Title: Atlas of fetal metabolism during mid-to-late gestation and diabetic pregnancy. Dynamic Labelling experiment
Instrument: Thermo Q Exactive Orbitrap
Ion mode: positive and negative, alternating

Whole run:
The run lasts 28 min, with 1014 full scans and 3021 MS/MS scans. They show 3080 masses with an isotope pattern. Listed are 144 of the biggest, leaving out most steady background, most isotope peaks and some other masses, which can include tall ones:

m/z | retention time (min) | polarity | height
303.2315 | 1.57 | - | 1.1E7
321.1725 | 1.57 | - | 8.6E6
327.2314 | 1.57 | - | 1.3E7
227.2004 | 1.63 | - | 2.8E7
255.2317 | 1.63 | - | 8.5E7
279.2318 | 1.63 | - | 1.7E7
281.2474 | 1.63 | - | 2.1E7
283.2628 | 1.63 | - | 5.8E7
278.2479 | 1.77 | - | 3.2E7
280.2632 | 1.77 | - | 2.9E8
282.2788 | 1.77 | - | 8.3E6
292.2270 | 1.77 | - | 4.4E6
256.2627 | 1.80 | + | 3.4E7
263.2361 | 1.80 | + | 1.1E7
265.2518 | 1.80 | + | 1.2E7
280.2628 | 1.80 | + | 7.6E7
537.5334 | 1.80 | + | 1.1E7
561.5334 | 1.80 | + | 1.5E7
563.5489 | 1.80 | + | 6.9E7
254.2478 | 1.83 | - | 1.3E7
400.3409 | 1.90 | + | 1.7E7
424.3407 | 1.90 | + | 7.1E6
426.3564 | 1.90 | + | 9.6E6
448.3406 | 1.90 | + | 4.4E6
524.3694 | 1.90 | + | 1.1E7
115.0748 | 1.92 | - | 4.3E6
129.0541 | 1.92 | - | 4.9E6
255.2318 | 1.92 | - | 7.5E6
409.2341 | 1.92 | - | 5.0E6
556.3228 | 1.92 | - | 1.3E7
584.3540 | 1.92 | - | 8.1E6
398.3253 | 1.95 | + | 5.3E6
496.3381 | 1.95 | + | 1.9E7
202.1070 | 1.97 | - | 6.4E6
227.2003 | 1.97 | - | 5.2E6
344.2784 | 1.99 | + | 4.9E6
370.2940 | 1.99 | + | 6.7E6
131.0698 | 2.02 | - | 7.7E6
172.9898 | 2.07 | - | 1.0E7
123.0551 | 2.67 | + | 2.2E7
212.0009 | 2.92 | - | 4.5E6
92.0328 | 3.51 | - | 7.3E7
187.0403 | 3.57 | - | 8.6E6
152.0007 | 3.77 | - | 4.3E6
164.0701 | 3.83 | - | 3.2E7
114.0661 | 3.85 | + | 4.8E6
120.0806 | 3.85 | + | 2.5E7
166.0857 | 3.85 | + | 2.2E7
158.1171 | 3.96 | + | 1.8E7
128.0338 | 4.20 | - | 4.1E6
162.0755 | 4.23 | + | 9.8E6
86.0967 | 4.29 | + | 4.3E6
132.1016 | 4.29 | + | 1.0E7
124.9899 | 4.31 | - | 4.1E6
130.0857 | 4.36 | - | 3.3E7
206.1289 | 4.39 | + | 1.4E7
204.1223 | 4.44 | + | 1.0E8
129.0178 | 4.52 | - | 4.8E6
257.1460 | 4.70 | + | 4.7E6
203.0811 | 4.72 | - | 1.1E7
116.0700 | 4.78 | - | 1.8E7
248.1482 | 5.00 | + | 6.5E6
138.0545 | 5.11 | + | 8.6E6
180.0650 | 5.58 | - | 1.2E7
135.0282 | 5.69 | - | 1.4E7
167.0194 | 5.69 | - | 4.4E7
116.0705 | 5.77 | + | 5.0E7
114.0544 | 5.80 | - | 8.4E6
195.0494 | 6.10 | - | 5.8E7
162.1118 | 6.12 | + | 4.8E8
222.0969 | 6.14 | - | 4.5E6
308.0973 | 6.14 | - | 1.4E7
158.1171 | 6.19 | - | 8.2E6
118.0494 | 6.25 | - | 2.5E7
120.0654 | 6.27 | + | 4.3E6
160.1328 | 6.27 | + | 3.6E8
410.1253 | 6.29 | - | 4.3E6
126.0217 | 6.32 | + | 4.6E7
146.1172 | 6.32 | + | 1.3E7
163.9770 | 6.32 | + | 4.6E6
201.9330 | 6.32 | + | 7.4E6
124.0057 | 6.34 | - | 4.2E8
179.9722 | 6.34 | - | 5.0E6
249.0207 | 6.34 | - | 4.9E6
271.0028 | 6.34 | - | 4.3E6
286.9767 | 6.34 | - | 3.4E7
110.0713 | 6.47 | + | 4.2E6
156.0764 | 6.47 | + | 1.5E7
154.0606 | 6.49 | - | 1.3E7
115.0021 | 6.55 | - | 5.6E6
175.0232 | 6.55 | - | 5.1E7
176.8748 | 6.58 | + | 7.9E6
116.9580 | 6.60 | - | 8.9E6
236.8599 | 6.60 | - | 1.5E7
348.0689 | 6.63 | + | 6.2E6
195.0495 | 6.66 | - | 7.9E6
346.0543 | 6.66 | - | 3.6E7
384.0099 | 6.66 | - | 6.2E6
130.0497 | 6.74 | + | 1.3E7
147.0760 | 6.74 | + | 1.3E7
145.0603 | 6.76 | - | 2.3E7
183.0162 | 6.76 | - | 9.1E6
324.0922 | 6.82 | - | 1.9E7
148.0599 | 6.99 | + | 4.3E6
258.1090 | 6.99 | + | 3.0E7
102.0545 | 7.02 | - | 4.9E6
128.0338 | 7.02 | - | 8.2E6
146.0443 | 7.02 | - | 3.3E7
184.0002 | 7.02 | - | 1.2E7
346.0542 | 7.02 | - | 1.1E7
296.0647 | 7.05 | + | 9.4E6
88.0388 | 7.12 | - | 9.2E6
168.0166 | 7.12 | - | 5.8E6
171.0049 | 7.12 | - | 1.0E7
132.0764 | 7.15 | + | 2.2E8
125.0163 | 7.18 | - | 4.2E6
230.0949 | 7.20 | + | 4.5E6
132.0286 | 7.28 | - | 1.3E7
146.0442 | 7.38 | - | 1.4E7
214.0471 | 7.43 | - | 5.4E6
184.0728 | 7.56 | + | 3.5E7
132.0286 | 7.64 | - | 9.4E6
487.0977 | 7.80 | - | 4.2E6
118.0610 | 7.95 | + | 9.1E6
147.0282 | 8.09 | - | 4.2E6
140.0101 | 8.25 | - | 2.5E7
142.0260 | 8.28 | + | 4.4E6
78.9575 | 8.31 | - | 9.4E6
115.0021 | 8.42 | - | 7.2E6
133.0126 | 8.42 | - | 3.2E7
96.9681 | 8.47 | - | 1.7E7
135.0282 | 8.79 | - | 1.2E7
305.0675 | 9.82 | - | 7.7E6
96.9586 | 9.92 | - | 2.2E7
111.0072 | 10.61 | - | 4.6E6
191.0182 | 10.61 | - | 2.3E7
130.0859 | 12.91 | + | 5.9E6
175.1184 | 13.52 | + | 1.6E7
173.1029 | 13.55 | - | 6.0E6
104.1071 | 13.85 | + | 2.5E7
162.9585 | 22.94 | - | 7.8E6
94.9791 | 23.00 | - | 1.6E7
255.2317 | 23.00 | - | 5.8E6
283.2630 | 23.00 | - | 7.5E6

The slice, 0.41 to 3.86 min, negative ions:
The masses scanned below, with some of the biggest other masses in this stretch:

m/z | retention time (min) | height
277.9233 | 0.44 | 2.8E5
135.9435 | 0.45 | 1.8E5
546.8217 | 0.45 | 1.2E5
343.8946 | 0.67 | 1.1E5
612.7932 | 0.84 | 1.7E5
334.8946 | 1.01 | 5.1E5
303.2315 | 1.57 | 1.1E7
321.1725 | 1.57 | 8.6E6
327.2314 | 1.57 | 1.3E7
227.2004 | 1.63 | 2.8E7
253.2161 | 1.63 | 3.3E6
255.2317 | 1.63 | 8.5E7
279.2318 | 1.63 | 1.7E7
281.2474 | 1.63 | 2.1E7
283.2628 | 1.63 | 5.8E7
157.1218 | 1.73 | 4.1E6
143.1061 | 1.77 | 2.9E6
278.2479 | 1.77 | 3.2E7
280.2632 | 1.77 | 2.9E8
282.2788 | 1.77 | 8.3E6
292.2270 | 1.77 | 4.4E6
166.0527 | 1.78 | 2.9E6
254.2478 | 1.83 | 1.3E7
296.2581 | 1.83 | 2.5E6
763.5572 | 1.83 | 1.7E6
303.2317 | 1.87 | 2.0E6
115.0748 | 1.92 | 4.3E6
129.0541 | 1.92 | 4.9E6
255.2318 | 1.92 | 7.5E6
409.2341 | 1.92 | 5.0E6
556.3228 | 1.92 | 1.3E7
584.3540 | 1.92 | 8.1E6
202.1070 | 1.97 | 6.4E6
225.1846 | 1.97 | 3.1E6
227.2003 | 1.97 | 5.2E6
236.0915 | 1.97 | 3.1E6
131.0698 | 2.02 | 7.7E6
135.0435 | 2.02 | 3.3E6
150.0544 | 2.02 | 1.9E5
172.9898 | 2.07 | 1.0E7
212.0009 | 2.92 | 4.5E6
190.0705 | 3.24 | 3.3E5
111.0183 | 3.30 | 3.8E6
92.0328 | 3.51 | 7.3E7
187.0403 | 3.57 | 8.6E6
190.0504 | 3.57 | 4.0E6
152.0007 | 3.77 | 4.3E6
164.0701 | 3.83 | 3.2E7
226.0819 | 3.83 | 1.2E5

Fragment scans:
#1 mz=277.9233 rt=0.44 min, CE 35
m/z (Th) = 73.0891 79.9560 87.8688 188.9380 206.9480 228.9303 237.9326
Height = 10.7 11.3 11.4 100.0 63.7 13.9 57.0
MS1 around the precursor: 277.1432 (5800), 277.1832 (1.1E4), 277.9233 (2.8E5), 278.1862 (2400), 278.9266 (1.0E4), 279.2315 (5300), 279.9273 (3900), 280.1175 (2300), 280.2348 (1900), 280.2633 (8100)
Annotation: Reads as inorganic or metal-containing ion. (p = 0.80)

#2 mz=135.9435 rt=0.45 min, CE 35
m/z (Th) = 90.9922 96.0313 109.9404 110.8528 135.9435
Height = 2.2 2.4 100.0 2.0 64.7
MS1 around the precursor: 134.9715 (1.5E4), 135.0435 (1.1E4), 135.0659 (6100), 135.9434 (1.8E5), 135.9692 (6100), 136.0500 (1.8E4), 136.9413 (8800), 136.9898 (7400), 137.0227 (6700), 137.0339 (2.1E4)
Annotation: Reads as inorganic or metal-containing ion. (p = 0.65)

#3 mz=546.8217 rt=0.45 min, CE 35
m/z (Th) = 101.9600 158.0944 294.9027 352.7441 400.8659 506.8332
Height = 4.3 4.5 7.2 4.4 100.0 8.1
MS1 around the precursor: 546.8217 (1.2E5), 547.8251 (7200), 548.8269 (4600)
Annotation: Reads as inorganic or metal-containing ion. (p = 0.80)

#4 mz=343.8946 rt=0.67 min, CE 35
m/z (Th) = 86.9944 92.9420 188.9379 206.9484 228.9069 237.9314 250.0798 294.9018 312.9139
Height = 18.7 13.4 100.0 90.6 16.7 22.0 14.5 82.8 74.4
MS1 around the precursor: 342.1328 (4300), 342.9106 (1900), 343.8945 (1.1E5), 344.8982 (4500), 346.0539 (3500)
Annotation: Reads as inorganic or metal-containing ion. (p = 0.80)

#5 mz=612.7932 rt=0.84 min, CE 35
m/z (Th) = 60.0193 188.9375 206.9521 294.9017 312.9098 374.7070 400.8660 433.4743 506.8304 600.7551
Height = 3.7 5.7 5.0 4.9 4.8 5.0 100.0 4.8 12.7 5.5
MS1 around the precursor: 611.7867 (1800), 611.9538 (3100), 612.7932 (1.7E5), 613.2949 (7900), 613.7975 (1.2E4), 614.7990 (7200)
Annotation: Reads as inorganic or metal-containing ion. (p = 0.80)

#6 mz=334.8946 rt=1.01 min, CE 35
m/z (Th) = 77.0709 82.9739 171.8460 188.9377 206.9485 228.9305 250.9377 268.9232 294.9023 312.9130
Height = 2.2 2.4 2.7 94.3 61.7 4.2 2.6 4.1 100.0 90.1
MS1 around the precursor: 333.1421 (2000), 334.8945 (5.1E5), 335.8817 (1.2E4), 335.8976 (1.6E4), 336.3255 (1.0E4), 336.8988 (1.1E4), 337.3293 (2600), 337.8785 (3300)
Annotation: Reads as inorganic or metal-containing ion. (p = 0.80)

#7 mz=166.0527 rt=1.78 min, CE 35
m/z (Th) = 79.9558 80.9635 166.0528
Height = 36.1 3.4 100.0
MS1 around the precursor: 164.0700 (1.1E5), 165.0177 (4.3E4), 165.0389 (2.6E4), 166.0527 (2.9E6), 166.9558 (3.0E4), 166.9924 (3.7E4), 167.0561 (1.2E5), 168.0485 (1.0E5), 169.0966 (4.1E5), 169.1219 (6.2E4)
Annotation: Reads as inorganic or metal-containing ion. A better scan would help confirm this. (p = 0.78)

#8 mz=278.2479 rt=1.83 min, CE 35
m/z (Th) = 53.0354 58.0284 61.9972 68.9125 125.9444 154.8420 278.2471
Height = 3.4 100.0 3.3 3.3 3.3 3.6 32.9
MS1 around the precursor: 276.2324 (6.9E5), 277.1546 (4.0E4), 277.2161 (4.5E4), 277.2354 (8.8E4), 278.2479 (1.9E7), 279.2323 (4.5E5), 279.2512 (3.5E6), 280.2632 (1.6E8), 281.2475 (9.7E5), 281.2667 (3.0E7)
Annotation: Ion C18H32NO-, likely [M-H]- of C18H33NO; structure open.

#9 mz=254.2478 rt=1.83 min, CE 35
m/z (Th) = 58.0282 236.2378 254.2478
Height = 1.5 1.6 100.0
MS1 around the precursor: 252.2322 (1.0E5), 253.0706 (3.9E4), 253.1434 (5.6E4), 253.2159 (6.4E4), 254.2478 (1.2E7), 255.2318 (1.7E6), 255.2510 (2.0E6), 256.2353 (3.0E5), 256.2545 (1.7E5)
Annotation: The ion is C16H32NO-. (p = 0.96).
Peaks: 236.2378 C16H30N- | 254.2478 C16H32NO- (precursor)

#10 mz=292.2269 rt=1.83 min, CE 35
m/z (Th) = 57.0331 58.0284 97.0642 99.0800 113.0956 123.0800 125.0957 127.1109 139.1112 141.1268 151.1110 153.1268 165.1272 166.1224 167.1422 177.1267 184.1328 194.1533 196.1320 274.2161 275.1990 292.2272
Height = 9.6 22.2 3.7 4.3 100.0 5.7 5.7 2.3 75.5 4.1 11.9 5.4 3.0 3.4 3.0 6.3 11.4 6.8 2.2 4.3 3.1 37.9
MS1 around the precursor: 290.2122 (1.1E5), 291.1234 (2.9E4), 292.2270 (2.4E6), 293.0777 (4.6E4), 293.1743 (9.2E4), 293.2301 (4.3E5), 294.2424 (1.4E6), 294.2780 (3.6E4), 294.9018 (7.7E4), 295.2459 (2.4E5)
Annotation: The ion is C18H30NO2-. Some main peaks are unassigned, so the spectrum may be mixed.

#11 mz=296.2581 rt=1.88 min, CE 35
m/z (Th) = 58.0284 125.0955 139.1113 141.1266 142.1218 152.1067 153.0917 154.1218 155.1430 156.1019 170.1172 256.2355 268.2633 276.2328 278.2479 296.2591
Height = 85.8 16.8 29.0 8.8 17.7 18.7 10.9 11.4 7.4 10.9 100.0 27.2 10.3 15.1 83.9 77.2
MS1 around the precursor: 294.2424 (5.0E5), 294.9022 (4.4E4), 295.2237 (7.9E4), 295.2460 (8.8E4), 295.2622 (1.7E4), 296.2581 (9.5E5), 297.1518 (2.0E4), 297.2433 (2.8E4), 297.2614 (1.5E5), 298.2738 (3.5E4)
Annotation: The ion is C18H34NO2-.

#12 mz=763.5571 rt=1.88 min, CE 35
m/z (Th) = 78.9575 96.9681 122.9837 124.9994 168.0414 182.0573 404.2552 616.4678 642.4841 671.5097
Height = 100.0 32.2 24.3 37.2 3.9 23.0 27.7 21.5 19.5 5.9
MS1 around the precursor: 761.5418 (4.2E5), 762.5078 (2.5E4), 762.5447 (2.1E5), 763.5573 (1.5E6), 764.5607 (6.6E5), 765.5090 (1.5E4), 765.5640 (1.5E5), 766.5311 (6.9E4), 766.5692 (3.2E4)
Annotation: Ion formula probably C40H80N2O9P-. Some main peaks are unassigned, so the spectrum may be mixed.

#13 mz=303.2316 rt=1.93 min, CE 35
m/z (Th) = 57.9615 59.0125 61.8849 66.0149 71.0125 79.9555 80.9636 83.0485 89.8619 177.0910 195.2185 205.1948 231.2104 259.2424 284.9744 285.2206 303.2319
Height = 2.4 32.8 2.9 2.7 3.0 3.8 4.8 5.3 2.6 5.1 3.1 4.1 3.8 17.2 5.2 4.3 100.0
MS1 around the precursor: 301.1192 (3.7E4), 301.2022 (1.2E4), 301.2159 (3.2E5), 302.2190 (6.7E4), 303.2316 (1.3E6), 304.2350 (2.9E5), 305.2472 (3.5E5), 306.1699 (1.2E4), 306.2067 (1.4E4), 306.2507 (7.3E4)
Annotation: The ion is C20H31O2-.

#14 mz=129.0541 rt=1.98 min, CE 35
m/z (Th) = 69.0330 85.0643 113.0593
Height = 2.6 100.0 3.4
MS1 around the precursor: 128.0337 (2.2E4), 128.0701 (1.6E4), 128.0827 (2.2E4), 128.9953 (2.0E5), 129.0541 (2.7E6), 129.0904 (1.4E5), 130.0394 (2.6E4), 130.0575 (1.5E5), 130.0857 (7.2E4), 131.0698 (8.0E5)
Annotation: Ion C6H9O3-, likely [M-H]- of C6H10O3; structure open.

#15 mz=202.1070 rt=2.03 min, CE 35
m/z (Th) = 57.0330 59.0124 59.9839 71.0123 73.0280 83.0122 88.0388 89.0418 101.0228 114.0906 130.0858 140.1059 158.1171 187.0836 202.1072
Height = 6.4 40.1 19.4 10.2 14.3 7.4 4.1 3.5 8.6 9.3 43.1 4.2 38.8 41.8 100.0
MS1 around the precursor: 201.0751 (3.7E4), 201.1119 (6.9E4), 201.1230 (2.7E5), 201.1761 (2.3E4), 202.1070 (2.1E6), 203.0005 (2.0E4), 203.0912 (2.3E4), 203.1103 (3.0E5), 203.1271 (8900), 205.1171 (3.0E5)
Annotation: The ion is C9H16NO4-. A better scan would help confirm this.

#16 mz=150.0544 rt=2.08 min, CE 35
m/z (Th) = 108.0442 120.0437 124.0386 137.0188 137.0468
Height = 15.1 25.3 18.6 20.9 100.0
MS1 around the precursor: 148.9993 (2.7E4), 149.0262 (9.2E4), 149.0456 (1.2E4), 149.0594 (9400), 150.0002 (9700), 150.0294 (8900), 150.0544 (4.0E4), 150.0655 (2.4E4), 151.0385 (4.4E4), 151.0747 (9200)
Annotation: No formula scored well. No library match. The spectrum may be mixed.

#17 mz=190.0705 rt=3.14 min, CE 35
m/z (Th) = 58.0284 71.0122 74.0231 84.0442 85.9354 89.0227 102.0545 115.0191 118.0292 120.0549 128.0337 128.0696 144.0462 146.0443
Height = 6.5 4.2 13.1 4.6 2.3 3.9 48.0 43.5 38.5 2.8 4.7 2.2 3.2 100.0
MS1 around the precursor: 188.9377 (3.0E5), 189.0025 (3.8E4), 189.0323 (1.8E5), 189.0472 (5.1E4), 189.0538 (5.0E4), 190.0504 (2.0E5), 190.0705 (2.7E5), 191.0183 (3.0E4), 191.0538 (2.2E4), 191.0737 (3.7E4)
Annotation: Ion formula probably C7H12NO5-.

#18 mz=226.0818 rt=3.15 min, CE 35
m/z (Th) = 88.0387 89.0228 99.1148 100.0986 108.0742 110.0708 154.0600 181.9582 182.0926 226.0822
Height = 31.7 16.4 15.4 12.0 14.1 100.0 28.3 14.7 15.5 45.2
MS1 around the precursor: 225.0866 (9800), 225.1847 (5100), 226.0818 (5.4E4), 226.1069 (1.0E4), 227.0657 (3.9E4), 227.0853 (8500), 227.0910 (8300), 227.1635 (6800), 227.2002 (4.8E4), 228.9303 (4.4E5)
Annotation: Ion C9H12N3O4-, likely [M-H]- of C9H13N3O4; structure open.

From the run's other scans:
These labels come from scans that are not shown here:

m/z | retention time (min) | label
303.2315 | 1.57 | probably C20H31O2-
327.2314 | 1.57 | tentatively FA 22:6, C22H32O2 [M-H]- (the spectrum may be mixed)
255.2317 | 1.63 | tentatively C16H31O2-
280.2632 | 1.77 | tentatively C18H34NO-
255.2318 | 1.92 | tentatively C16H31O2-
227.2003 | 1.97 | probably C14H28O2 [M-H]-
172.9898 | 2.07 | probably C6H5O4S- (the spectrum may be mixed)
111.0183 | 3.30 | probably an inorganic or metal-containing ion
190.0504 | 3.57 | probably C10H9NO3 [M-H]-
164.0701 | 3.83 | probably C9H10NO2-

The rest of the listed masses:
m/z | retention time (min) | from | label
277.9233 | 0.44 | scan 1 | probably an inorganic or metal-containing ion
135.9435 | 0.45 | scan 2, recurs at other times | probably an inorganic or metal-containing ion (perhaps background, or a peak's tail)
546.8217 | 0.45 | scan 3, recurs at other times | probably an inorganic or metal-containing ion (perhaps background, or a peak's tail)
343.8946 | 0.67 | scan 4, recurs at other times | probably an inorganic or metal-containing ion (perhaps background, or a peak's tail)
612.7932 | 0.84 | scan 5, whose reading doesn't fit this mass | no label
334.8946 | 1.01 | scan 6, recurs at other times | probably an inorganic or metal-containing ion (perhaps background, or a peak's tail)
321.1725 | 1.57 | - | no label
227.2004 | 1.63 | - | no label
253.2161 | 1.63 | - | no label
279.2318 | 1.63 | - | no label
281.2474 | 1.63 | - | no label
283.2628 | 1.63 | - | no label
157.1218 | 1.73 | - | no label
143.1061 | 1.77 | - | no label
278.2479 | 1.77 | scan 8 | probably C18H33NO [M-H]-
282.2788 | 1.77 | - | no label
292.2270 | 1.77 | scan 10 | probably C18H30NO2- (the spectrum may be mixed)
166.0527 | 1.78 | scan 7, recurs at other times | probably an inorganic or metal-containing ion (perhaps background, or a peak's tail)
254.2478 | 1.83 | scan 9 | C16H32NO-
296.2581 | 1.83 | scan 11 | probably C18H34NO2-
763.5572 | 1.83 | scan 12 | tentatively C40H80N2O9P- (the spectrum may be mixed)
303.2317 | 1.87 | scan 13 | probably C20H31O2-
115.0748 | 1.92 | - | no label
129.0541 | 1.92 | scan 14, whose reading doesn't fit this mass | no label
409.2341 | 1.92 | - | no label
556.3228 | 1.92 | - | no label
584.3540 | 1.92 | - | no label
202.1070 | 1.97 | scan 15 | probably C9H16NO4-
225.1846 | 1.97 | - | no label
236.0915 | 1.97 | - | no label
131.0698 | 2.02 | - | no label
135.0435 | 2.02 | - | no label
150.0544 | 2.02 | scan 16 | no label
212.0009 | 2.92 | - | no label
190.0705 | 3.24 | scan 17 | tentatively C7H12NO5-
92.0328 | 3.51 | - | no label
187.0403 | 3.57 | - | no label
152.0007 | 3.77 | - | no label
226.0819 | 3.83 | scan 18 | probably C9H13N3O4 [M-H]-